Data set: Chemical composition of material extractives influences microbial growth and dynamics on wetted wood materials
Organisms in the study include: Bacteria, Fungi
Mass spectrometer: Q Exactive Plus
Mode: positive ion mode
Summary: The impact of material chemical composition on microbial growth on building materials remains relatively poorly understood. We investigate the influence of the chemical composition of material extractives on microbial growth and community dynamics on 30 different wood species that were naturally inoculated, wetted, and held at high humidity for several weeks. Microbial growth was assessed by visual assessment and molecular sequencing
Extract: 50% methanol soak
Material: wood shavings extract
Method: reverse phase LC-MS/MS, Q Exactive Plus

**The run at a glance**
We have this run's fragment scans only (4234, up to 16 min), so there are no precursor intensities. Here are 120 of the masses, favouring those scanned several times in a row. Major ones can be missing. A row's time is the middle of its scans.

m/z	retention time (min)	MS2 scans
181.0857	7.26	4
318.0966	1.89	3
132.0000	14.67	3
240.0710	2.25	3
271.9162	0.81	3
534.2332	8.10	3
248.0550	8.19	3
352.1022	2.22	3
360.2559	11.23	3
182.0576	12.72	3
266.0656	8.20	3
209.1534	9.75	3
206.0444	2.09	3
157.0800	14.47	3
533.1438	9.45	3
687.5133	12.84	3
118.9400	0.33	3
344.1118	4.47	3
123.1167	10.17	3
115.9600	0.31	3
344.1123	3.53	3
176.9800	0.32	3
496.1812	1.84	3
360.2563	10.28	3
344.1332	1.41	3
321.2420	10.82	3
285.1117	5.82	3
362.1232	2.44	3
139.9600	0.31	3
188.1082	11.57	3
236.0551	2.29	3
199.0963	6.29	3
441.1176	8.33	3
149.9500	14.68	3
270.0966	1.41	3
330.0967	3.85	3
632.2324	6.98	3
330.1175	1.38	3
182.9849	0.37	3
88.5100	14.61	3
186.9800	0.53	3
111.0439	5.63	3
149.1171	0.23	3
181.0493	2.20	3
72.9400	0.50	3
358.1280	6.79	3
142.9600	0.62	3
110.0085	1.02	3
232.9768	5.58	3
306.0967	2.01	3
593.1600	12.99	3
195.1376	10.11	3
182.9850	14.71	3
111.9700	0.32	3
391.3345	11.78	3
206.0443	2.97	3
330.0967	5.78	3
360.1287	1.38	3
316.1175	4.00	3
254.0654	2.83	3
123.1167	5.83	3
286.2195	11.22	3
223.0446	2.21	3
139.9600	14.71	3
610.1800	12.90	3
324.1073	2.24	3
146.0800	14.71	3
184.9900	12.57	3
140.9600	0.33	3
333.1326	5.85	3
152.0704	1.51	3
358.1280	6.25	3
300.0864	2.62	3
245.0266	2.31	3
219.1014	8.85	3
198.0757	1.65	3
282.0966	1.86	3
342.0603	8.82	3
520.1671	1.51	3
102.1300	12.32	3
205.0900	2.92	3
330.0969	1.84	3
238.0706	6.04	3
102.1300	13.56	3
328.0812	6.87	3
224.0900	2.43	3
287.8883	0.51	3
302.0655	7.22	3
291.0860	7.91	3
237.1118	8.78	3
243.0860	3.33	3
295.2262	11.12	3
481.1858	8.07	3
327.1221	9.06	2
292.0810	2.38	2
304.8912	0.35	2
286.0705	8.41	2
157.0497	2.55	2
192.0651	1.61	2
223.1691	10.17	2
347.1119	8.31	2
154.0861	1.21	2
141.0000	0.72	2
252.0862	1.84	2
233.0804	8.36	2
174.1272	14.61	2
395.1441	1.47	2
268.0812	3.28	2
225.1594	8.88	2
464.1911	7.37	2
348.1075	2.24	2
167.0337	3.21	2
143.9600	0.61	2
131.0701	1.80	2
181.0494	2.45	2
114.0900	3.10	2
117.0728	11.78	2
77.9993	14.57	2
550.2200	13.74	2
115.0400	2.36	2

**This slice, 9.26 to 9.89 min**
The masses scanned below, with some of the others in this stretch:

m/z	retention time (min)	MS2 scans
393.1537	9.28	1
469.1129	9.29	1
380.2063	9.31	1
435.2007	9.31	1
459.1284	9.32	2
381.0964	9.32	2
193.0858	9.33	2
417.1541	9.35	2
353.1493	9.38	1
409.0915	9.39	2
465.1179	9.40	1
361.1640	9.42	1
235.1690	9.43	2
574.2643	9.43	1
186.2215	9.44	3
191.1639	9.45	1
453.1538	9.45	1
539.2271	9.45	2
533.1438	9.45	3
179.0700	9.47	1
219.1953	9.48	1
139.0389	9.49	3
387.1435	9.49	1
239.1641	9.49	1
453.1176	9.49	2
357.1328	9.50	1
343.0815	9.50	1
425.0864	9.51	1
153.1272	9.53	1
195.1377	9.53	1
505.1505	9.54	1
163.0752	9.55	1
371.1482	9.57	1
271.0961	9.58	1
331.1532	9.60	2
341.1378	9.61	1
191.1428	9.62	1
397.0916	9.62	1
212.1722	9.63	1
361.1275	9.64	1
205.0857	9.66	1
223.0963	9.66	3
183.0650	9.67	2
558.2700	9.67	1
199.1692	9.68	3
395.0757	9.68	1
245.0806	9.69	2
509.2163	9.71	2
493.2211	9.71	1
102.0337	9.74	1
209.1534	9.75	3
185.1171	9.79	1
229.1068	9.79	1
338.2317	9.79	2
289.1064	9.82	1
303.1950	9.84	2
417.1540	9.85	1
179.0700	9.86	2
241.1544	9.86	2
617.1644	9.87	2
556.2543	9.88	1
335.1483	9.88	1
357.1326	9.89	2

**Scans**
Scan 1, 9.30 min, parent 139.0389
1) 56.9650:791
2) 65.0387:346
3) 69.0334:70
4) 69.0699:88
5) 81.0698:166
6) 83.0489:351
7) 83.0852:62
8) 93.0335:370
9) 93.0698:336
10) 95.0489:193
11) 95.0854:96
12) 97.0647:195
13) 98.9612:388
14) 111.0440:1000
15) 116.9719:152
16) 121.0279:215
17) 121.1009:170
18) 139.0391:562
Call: Composition C7H7O3+; not identified further.
Assigned peaks: 139.0391 = precursor; 121.0279 = C7H5O2+; 111.0440 = C6H7O2+; 95.0489 = C6H7O+; 93.0335 = C6H5O+; 83.0489 = C5H7O+; 69.0334 = C4H5O+; 65.0387 = C5H5+

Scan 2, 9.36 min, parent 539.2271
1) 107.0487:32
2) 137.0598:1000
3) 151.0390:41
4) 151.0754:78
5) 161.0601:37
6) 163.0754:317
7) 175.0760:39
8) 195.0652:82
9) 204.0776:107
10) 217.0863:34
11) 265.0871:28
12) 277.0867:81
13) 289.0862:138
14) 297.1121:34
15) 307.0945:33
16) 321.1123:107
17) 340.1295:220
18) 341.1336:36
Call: Composition C30H35O9+; not identified further.
Assigned peaks: 340.1295 = C20H20O5+•; 321.1123 = C20H17O4+; 289.0862 = C19H13O3+; 277.0867 = C18H13O3+; 204.0776 = C12H12O3+•; 195.0652 = C10H11O4+; 163.0754 = C10H11O2+; 151.0754 = C9H11O2+; 151.0390 = C8H7O3+; 137.0598 = C8H9O2+

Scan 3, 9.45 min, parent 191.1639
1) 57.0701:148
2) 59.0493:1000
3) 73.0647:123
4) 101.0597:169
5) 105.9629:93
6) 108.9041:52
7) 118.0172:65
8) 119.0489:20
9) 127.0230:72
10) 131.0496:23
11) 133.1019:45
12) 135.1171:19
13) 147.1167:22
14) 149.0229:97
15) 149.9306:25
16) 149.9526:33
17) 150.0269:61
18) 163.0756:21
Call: Likely formula C10H22O3 ([M+H]+, ion C10H23O3+). Likely class: Organooxygen compounds.
Assigned peaks: 101.0597 = C5H9O2+; 73.0647 = C4H9O+; 59.0493 = C3H7O+; 57.0701 = C4H9+
Structure candidates for C10H22O3 [M+H]+, most likely first: 1-(1-butoxypropan-2-yloxy)propan-2-ol, CCCCOCC(C)OCC(C)O: 0.17; 3-(3-butoxypropoxy)propan-1-ol, CCCCOCCCOCCCO (in silico): 0.03; none of these: 0.80

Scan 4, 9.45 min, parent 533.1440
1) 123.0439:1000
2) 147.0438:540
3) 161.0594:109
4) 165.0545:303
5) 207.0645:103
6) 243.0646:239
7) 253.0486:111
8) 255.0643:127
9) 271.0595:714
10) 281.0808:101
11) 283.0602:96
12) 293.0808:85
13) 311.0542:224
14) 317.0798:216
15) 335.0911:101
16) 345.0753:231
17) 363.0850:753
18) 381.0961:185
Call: Likely formula C29H24O10 ([M+H]+, ion C29H25O10+).
Assigned peaks: 381.0961 = C21H17O7+; 363.0850 = C21H15O6+; 345.0753 = C21H13O5+; 335.0911 = C20H15O5+; 317.0798 = C20H13O4+; 311.0542 = C17H11O6+; 293.0808 = C18H13O4+; 283.0602 = C16H11O5+; 281.0808 = C17H13O4+; 271.0595 = C15H11O5+; 255.0643 = C15H11O4+; 253.0486 = C15H9O4+; 243.0646 = C14H11O4+; 207.0645 = C11H11O4+; 165.0545 = C9H9O3+; 161.0594 = C10H9O2+; 147.0438 = C9H7O2+; 123.0439 = C7H7O2+
Structure candidates for C29H24O10 [M+H]+, most likely first: Oc1cc(O)cc(C2c3c(O)cc4c(c3OC2c2ccc(O)c(O)c2)CC(O)C(c2ccc(O)c(O)c2)O4)c1 (in silico): 0.05; jezonocinol A, Oc1cc(O)cc(C2c3c(cc(O)c4c3OC(c3ccc(O)c(O)c3)C(O)C4)OC2c2ccc(O)c(O)c2)c1: 0.04; Oc1cc(O)cc(C2c3c(cc4c(c3O)CC(O)C(c3ccc(O)c(O)c3)O4)OC2c2ccc(O)c(O)c2)c1 (in silico): 0.04; none of these: 0.87

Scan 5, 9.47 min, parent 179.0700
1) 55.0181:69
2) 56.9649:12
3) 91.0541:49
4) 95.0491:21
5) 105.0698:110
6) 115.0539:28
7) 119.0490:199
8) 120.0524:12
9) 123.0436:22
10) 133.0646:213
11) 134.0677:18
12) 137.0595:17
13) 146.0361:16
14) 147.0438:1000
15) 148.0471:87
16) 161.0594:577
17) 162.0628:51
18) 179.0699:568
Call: [M+H]+ of Coniferyl aldehyde (C10H10O3); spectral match. COc1cc(C=CC=O)ccc1O.
Assigned peaks: 179.0699 = precursor; 161.0594 = C10H9O2+; 147.0438 = C9H7O2+ coumaroyl acylium; 137.0595 = C8H9O2+; 133.0646 = C9H9O+; 123.0436 = C7H7O2+; 119.0490 = C8H7O+; 115.0539 = C9H7+; 105.0698 = C8H9+; 95.0491 = C6H7O+; 91.0541 = C7H7+ benzyl/tropylium; 55.0181 = C3H3O+

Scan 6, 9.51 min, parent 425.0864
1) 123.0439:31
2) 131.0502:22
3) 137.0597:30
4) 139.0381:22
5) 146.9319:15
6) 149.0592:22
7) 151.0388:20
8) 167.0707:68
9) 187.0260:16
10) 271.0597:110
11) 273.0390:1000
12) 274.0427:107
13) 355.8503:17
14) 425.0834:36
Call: [M+H]+ of C22H16O9; a weak lead is O=c1oc2cc(O)c3c(c2c2cc(O)c(O)cc12)OC(c1ccc(O)c(O)c1)C(O)C3 or something close to it. Likely class: Flavonoids.
Assigned peaks: 425.0834 = precursor; 273.0390 = C14H9O6+; 271.0597 = C15H11O5+
Structure candidates for C22H16O9 [M+H]+, most likely first: O=c1oc2cc(O)c3c(c2c2cc(O)c(O)cc12)OC(c1ccc(O)c(O)c1)C(O)C3: 0.35; none of these: 0.65

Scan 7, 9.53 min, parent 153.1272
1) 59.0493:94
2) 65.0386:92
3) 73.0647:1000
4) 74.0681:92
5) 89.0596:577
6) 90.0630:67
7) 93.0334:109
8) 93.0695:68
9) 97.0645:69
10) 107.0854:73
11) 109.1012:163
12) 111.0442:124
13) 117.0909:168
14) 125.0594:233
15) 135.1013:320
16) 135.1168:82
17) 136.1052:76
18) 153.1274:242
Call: Likely formula C10H16O ([M+H]+, ion C10H17O+).

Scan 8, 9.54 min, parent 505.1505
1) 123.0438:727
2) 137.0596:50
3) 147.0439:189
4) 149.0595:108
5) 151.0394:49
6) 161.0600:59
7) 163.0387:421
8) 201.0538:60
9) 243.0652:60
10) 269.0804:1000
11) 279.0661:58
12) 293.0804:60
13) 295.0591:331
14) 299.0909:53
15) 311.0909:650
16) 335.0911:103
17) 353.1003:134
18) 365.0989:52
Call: Likely formula C28H24O9 ([M+H]+, ion C28H25O9+).
Assigned peaks: 353.1003 = C20H17O6+; 335.0911 = C20H15O5+; 311.0909 = C18H15O5+; 299.0909 = C17H15O5+; 295.0591 = C17H11O5+; 293.0804 = C18H13O4+; 279.0661 = C17H11O4+; 269.0804 = C16H13O4+; 243.0652 = C14H11O4+; 201.0538 = C12H9O3+; 163.0387 = C9H7O3+; 161.0600 = C10H9O2+; 151.0394 = C8H7O3+; 149.0595 = C9H9O2+; 147.0439 = C9H7O2+; 137.0596 = C8H9O2+; 123.0438 = C7H7O2+

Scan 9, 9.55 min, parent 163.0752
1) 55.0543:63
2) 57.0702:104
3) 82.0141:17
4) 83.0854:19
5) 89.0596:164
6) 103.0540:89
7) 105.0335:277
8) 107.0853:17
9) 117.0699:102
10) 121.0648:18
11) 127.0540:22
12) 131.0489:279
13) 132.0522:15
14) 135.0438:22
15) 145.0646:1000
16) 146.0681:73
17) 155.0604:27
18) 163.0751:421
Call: Composition C10H11O2+; not identified further.
Assigned peaks: 163.0751 = precursor; 145.0646 = C10H9O+; 131.0489 = C9H7O+; 117.0699 = C9H9+; 105.0335 = C7H5O+; 103.0540 = C8H7+; 55.0543 = C4H7+

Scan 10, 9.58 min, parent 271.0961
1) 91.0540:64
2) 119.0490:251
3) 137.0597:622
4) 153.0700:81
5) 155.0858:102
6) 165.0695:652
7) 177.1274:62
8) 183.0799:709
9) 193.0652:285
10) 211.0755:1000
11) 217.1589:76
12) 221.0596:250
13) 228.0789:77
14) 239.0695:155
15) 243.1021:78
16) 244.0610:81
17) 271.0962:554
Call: Likely formula C16H14O4 ([M+H]+, ion C16H15O4+). Likely class: Stilbenes.
Assigned peaks: 271.0962 = precursor; 243.1021 = C15H15O3+; 239.0695 = C15H11O3+; 221.0596 = C15H9O2+; 211.0755 = C14H11O2+; 193.0652 = C14H9O+; 183.0799 = C13H11O+; 165.0695 = C13H9+; 155.0858 = C12H11+; 153.0700 = C12H9+; 137.0597 = C8H9O2+; 119.0490 = C8H7O+; 91.0540 = C7H7+
Structure candidates for C16H14O4 [M+H]+, most likely first: COc1cc(C=Cc2ccc(O)c(C=O)c2)ccc1O: 0.12; COc1cc(C=Cc2ccc(O)cc2)cc(C=O)c1O (in silico): 0.05; none of these: 0.83

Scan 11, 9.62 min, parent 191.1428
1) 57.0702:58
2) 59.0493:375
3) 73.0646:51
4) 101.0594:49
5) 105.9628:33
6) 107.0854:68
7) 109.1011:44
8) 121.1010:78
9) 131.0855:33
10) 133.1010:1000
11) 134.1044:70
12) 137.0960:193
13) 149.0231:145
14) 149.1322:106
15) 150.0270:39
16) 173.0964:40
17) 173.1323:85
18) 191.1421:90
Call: Composition C13H19O+; not identified further.
Assigned peaks: 191.1421 = precursor; 173.1323 = C13H17+; 149.1322 = C11H17+; 137.0960 = C9H13O+; 133.1010 = C10H13+; 121.1010 = C9H13+; 109.1011 = C8H13+; 107.0854 = C8H11+; 73.0646 = C4H9O+; 59.0493 = C3H7O+; 57.0702 = C4H9+

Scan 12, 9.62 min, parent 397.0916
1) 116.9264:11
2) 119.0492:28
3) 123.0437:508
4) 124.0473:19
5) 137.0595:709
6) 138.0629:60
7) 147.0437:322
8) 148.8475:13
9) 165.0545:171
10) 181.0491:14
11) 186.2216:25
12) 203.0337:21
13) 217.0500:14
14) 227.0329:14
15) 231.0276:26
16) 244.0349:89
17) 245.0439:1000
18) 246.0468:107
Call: Likely formula C21H16O8 ([M+H]+, ion C21H17O8+).
Assigned peaks: 245.0439 = C13H9O5+; 165.0545 = C9H9O3+; 147.0437 = C9H7O2+; 137.0595 = C8H9O2+; 123.0437 = C7H7O2+
Structure candidates for C21H16O8 [M+H]+, most likely first: Oc1ccc(C2Oc3c(c(O)cc4oc5cc(O)c(O)cc5c34)CC2O)cc1O: 0.21; none of these: 0.79

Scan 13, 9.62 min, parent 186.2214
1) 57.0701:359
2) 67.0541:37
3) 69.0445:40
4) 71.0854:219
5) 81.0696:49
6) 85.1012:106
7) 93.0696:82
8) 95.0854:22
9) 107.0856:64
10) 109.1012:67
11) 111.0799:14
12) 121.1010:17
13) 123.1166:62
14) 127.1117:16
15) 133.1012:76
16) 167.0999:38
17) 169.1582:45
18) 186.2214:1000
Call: Composition C12H28N+; not identified further.
Assigned peaks: 186.2214 = precursor; 85.1012 = C6H13+; 71.0854 = C5H11+; 57.0701 = C4H9+

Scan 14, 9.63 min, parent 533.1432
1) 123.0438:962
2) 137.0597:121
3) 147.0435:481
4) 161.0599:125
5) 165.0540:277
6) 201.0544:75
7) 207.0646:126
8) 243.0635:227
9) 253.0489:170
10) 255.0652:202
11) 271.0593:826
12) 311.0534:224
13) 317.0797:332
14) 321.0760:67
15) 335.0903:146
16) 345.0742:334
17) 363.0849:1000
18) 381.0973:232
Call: Likely formula C29H24O10 ([M+H]+, ion C29H25O10+).
Assigned peaks: 381.0973 = C21H17O7+; 363.0849 = C21H15O6+; 345.0742 = C21H13O5+; 335.0903 = C20H15O5+; 321.0760 = C19H13O5+; 317.0797 = C20H13O4+; 311.0534 = C17H11O6+; 271.0593 = C15H11O5+; 255.0652 = C15H11O4+; 253.0489 = C15H9O4+; 243.0635 = C14H11O4+; 207.0646 = C11H11O4+; 201.0544 = C12H9O3+; 165.0540 = C9H9O3+; 161.0599 = C10H9O2+; 147.0435 = C9H7O2+; 137.0597 = C8H9O2+; 123.0438 = C7H7O2+
Structure candidates for C29H24O10 [M+H]+, most likely first: Oc1cc(O)cc(C2c3c(O)cc4c(c3OC2c2ccc(O)c(O)c2)CC(O)C(c2ccc(O)c(O)c2)O4)c1 (in silico): 0.05; jezonocinol A, Oc1cc(O)cc(C2c3c(cc(O)c4c3OC(c3ccc(O)c(O)c3)C(O)C4)OC2c2ccc(O)c(O)c2)c1: 0.04; Oc1cc(O)cc(C2c3c(cc4c(c3O)CC(O)C(c3ccc(O)c(O)c3)O4)OC2c2ccc(O)c(O)c2)c1 (in silico): 0.04; none of these: 0.87

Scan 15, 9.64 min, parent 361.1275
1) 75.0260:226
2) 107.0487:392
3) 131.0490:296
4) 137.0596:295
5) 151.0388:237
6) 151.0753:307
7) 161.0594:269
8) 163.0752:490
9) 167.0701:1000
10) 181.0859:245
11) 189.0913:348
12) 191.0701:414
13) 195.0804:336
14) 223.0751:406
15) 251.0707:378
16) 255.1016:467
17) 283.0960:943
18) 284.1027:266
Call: Likely formula C19H20O7 ([M+H]+, ion C19H21O7+).
Assigned peaks: 284.1027 = C17H16O4+•; 283.0960 = C17H15O4+; 255.1016 = C16H15O3+; 251.0707 = C16H11O3+; 223.0751 = C15H11O2+; 195.0804 = C14H11O+; 191.0701 = C11H11O3+; 189.0913 = C12H13O2+; 181.0859 = C10H13O3+; 167.0701 = C9H11O3+; 163.0752 = C10H11O2+; 161.0594 = C10H9O2+; 151.0753 = C9H11O2+; 151.0388 = C8H7O3+; 137.0596 = C8H9O2+; 131.0490 = C9H7O+; 107.0487 = C7H7O+

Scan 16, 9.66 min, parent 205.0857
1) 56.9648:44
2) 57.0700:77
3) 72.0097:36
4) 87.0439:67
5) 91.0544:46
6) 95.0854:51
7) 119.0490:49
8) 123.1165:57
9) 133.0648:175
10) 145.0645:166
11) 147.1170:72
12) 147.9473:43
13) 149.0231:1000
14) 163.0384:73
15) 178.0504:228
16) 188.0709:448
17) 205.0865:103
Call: Composition C12H13O3+; not identified further.
Assigned peaks: 205.0865 = precursor; 163.0384 = C9H7O3+; 149.0231 = C8H5O3+; 145.0645 = C10H9O+; 133.0648 = C9H9O+; 119.0490 = C8H7O+; 91.0544 = C7H7+; 87.0439 = C4H7O2+; 57.0700 = C4H9+
Structure candidates for C12H14O4 [M+H-H2O]+, most likely first: Diethyl phthalate, CCOC(=O)c1ccccc1C(=O)OCC: 0.22; Monobutyl phthalate, CCCCOC(=O)c1ccccc1C(=O)O: 0.04; none of these: 0.74

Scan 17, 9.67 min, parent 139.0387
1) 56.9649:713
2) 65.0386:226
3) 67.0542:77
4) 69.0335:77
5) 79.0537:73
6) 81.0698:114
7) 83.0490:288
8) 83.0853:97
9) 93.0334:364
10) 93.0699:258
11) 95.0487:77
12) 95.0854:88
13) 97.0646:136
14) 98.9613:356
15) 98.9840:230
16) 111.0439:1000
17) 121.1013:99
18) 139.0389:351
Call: Composition C7H7O3+; not identified further.
Assigned peaks: 139.0389 = precursor; 111.0439 = C6H7O2+; 95.0487 = C6H7O+; 93.0334 = C6H5O+; 83.0490 = C5H7O+; 69.0335 = C4H5O+; 67.0542 = C5H7+; 65.0386 = C5H5+

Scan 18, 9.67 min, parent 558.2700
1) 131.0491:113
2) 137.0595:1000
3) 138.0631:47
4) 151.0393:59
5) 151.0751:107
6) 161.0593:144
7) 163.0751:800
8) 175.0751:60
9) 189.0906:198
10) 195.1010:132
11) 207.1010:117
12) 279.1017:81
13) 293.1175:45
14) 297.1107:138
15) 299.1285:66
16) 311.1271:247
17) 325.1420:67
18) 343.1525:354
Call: [M+NH4]+ of C30H36O9; a weak lead is COc1cc(CC(CO)Oc2ccc(C3Oc4c(OC)cc(CCCO)cc4C3CO)cc2OC)ccc1O or something close to it.
Assigned peaks: 343.1525 = C20H23O5+; 325.1420 = C20H21O4+; 311.1271 = C19H19O4+; 299.1285 = C18H19O4+; 297.1107 = C18H17O4+; 293.1175 = C19H17O3+; 279.1017 = C18H15O3+; 207.1010 = C12H15O3+; 195.1010 = C11H15O3+; 189.0906 = C12H13O2+; 175.0751 = C11H11O2+; 163.0751 = C10H11O2+; 161.0593 = C10H9O2+; 151.0751 = C9H11O2+; 151.0393 = C8H7O3+; 137.0595 = C8H9O2+; 131.0491 = C9H7O+
Structure candidates for C30H36O9 [M+NH4]+, most likely first: COc1cc(CC(CO)Oc2ccc(C3Oc4c(OC)cc(CCCO)cc4C3CO)cc2OC)ccc1O: 0.35; COc1cc(CC(CO)C(CO)Cc2cc(OC)c3c(c2)C(CO)C(c2ccc(O)c(OC)c2)O3)ccc1O: 0.05; none of these: 0.60

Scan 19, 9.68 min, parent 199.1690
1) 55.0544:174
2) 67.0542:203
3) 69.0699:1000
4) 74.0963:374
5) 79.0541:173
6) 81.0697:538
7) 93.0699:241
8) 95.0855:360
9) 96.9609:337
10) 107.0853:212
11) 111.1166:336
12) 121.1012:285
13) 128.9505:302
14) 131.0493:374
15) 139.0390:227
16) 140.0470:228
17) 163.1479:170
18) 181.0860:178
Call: Composition C12H23O2+; not identified further.
Assigned peaks: 163.1479 = C12H19+; 121.1012 = C9H13+; 111.1166 = C8H15+; 107.0853 = C8H11+; 95.0855 = C7H11+; 93.0699 = C7H9+; 81.0697 = C6H9+; 79.0541 = C6H7+; 69.0699 = C5H9+; 67.0542 = C5H7+; 55.0544 = C4H7+

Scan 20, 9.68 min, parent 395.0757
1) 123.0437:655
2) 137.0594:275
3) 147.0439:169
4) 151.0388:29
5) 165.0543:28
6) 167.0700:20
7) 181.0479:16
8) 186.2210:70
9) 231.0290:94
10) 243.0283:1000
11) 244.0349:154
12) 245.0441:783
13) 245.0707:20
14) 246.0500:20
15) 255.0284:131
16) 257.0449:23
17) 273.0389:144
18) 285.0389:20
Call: Likely formula C21H14O8 ([M+H]+, ion C21H15O8+).
Assigned peaks: 273.0389 = C14H9O6+; 245.0441 = C13H9O5+; 244.0349 = C13H8O5+•; 243.0283 = C13H7O5+; 231.0290 = C12H7O5+; 147.0439 = C9H7O2+; 123.0437 = C7H7O2+
Structure candidates for C21H14O8 [M+H]+, most likely first: O=C1c2c(O)cc3oc4cc(O)c(O)cc4c3c2OC1Cc1ccc(O)c(O)c1: 0.06; O=C1c2c(cc3oc4cc(O)c(O)cc4c3c2O)OC1Cc1ccc(O)c(O)c1: 0.04; none of these: 0.90

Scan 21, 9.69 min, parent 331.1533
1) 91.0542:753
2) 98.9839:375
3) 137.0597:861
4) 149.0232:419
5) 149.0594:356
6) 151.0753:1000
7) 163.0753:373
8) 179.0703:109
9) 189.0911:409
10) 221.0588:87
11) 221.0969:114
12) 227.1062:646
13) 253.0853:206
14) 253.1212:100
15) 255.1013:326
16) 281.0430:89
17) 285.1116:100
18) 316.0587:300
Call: Likely formula C19H22O5 ([M+H]+, ion C19H23O5+).
Assigned peaks: 285.1116 = C17H17O4+; 255.1013 = C16H15O3+; 253.1212 = C17H17O2+; 253.0853 = C16H13O3+; 227.1062 = C15H15O2+; 221.0969 = C16H13O+; 189.0911 = C12H13O2+; 179.0703 = C10H11O3+; 163.0753 = C10H11O2+; 151.0753 = C9H11O2+; 149.0594 = C9H9O2+; 149.0232 = C8H5O3+; 137.0597 = C8H9O2+; 91.0542 = C7H7+

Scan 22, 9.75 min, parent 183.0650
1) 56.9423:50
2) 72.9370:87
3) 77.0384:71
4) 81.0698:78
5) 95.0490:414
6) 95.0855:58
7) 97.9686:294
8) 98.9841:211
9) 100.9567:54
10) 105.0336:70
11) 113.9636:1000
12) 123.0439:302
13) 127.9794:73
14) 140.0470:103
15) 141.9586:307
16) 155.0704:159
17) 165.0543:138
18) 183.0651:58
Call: Composition C9H11O4+; not identified further. Possibly formed in the source. Some main peaks are unassigned, so the spectrum may be mixed.

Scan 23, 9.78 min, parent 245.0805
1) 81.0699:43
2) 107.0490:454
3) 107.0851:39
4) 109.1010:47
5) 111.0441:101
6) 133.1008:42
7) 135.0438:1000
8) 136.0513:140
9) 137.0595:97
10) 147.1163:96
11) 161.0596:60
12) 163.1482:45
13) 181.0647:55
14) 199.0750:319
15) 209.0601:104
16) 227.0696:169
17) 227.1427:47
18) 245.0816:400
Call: [M+H]+ of piceatannol (C14H12O4); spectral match. c1(O)ccc(C=Cc2cc(O)cc(O)c2)cc1O.
Assigned peaks: 245.0816 = precursor; 227.0696 = C14H11O3+; 209.0601 = C14H9O2+; 199.0750 = C13H11O2+; 181.0647 = C13H9O+; 161.0596 = C10H9O2+; 137.0595 = C8H9O2+; 136.0513 = C8H8O2+•; 135.0438 = C8H7O2+; 111.0441 = C6H7O2+; 107.0490 = C7H7O+

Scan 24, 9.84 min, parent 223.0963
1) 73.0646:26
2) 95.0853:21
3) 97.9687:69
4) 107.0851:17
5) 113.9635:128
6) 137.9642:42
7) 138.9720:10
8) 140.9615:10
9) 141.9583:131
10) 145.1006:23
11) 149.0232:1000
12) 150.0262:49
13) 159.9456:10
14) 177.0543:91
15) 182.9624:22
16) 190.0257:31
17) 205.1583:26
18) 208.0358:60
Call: [M+H]+ of C12H14O4; best candidate, uncertain: Diethyl phthalate, CCOC(=O)c1ccccc1C(=O)OCC. Likely class: Benzene and substituted derivatives.
Assigned peaks: 177.0543 = C10H9O3+; 149.0232 = C8H5O3+
Structure candidates for C12H14O4 [M+H]+, most likely first: Diethyl phthalate, CCOC(=O)c1ccccc1C(=O)OCC: 0.58; none of these: 0.42

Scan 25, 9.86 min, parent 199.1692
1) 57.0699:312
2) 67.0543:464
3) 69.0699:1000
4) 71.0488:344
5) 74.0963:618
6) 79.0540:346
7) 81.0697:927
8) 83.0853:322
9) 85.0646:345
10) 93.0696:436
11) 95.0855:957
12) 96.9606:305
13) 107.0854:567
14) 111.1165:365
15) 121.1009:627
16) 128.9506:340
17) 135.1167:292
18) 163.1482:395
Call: Likely formula C12H22O2 ([M+H]+, ion C12H23O2+).
Assigned peaks: 163.1482 = C12H19+; 135.1167 = C10H15+; 121.1009 = C9H13+; 111.1165 = C8H15+; 107.0854 = C8H11+; 95.0855 = C7H11+; 93.0696 = C7H9+; 85.0646 = C5H9O+; 83.0853 = C6H11+; 81.0697 = C6H9+; 79.0540 = C6H7+; 71.0488 = C4H7O+; 69.0699 = C5H9+; 67.0543 = C5H7+; 57.0699 = C4H9+

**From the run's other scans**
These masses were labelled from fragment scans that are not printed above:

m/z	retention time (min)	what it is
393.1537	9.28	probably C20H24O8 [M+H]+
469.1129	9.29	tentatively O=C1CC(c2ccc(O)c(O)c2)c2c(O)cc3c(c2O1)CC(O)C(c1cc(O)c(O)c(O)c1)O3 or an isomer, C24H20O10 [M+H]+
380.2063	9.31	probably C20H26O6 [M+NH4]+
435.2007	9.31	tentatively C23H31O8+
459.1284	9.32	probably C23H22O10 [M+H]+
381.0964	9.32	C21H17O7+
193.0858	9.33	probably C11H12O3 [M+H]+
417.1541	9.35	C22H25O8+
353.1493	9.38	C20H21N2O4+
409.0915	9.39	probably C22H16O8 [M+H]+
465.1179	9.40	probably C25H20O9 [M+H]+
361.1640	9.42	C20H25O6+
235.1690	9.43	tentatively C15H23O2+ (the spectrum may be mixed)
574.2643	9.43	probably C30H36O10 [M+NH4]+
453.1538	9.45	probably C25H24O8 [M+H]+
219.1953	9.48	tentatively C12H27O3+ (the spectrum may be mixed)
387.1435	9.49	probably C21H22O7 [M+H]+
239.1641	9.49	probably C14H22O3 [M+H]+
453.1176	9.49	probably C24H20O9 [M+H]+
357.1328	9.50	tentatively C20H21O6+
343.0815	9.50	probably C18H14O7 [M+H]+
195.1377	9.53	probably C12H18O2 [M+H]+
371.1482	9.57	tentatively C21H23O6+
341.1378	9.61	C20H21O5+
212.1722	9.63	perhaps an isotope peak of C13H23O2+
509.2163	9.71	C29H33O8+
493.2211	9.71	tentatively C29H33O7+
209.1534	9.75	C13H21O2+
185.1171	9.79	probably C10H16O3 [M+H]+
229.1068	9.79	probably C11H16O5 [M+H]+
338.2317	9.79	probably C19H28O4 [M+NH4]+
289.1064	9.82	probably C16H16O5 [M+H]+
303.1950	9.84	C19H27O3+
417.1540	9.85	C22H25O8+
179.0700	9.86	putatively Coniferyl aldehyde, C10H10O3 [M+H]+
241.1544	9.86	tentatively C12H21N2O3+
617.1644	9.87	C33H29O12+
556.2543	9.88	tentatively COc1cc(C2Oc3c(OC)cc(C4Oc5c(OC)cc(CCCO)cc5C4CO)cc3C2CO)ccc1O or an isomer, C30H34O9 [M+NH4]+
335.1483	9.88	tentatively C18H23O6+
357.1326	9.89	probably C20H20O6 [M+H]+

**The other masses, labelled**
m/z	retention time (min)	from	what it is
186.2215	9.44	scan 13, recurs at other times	C12H28N+ (perhaps background, or a peak's tail)
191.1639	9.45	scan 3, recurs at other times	probably C10H22O3 [M+H]+ (perhaps background, or a peak's tail)
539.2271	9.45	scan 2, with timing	probably [M+H-H2O]+ of the molecule that gives 574.2643 (C30H36O10)
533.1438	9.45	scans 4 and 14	probably C29H24O10 [M+H]+
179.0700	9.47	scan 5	putatively Coniferyl aldehyde, C10H10O3 [M+H]+
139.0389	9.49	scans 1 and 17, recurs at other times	C7H7O3+ (perhaps background, or a peak's tail)
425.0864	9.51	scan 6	tentatively O=c1oc2cc(O)c3c(c2c2cc(O)c(O)cc12)OC(c1ccc(O)c(O)c1)C(O)C3 or an isomer, C22H16O9 [M+H]+
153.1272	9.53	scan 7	probably C10H16O [M+H]+
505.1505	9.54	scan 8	probably C28H24O9 [M+H]+
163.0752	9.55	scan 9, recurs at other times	C10H11O2+ (perhaps background, or a peak's tail)
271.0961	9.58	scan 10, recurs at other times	probably C16H14O4 [M+H]+ (perhaps background, or a peak's tail)
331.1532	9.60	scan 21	probably C19H22O5 [M+H]+
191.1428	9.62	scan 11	C13H19O+
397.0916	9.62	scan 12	probably C21H16O8 [M+H]+
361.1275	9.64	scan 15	probably C19H20O7 [M+H]+
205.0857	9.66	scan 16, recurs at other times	C12H13O3+ (perhaps background, or a peak's tail)
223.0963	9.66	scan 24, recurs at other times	tentatively Diethyl phthalate, C12H14O4 [M+H]+, usually a lab contaminant (perhaps background, or a peak's tail)
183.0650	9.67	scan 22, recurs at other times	probably C9H11O4+ (the spectrum may be mixed) (perhaps background, or a peak's tail)
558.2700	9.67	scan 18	tentatively COc1cc(CC(CO)Oc2ccc(C3Oc4c(OC)cc(CCCO)cc4C3CO)cc2OC)ccc1O or an isomer, C30H36O9 [M+NH4]+
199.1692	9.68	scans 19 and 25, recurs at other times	probably C12H22O2 [M+H]+ (perhaps background, or a peak's tail)
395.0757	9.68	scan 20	probably C21H14O8 [M+H]+
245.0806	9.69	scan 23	putatively piceatannol, C14H12O4 [M+H]+
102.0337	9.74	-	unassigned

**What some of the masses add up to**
- At 9.43 min, 2 masses probably come from one molecule, C30H36O10: 574.2643 [M+NH4]+ and 539.2271 [M+H-H2O]+.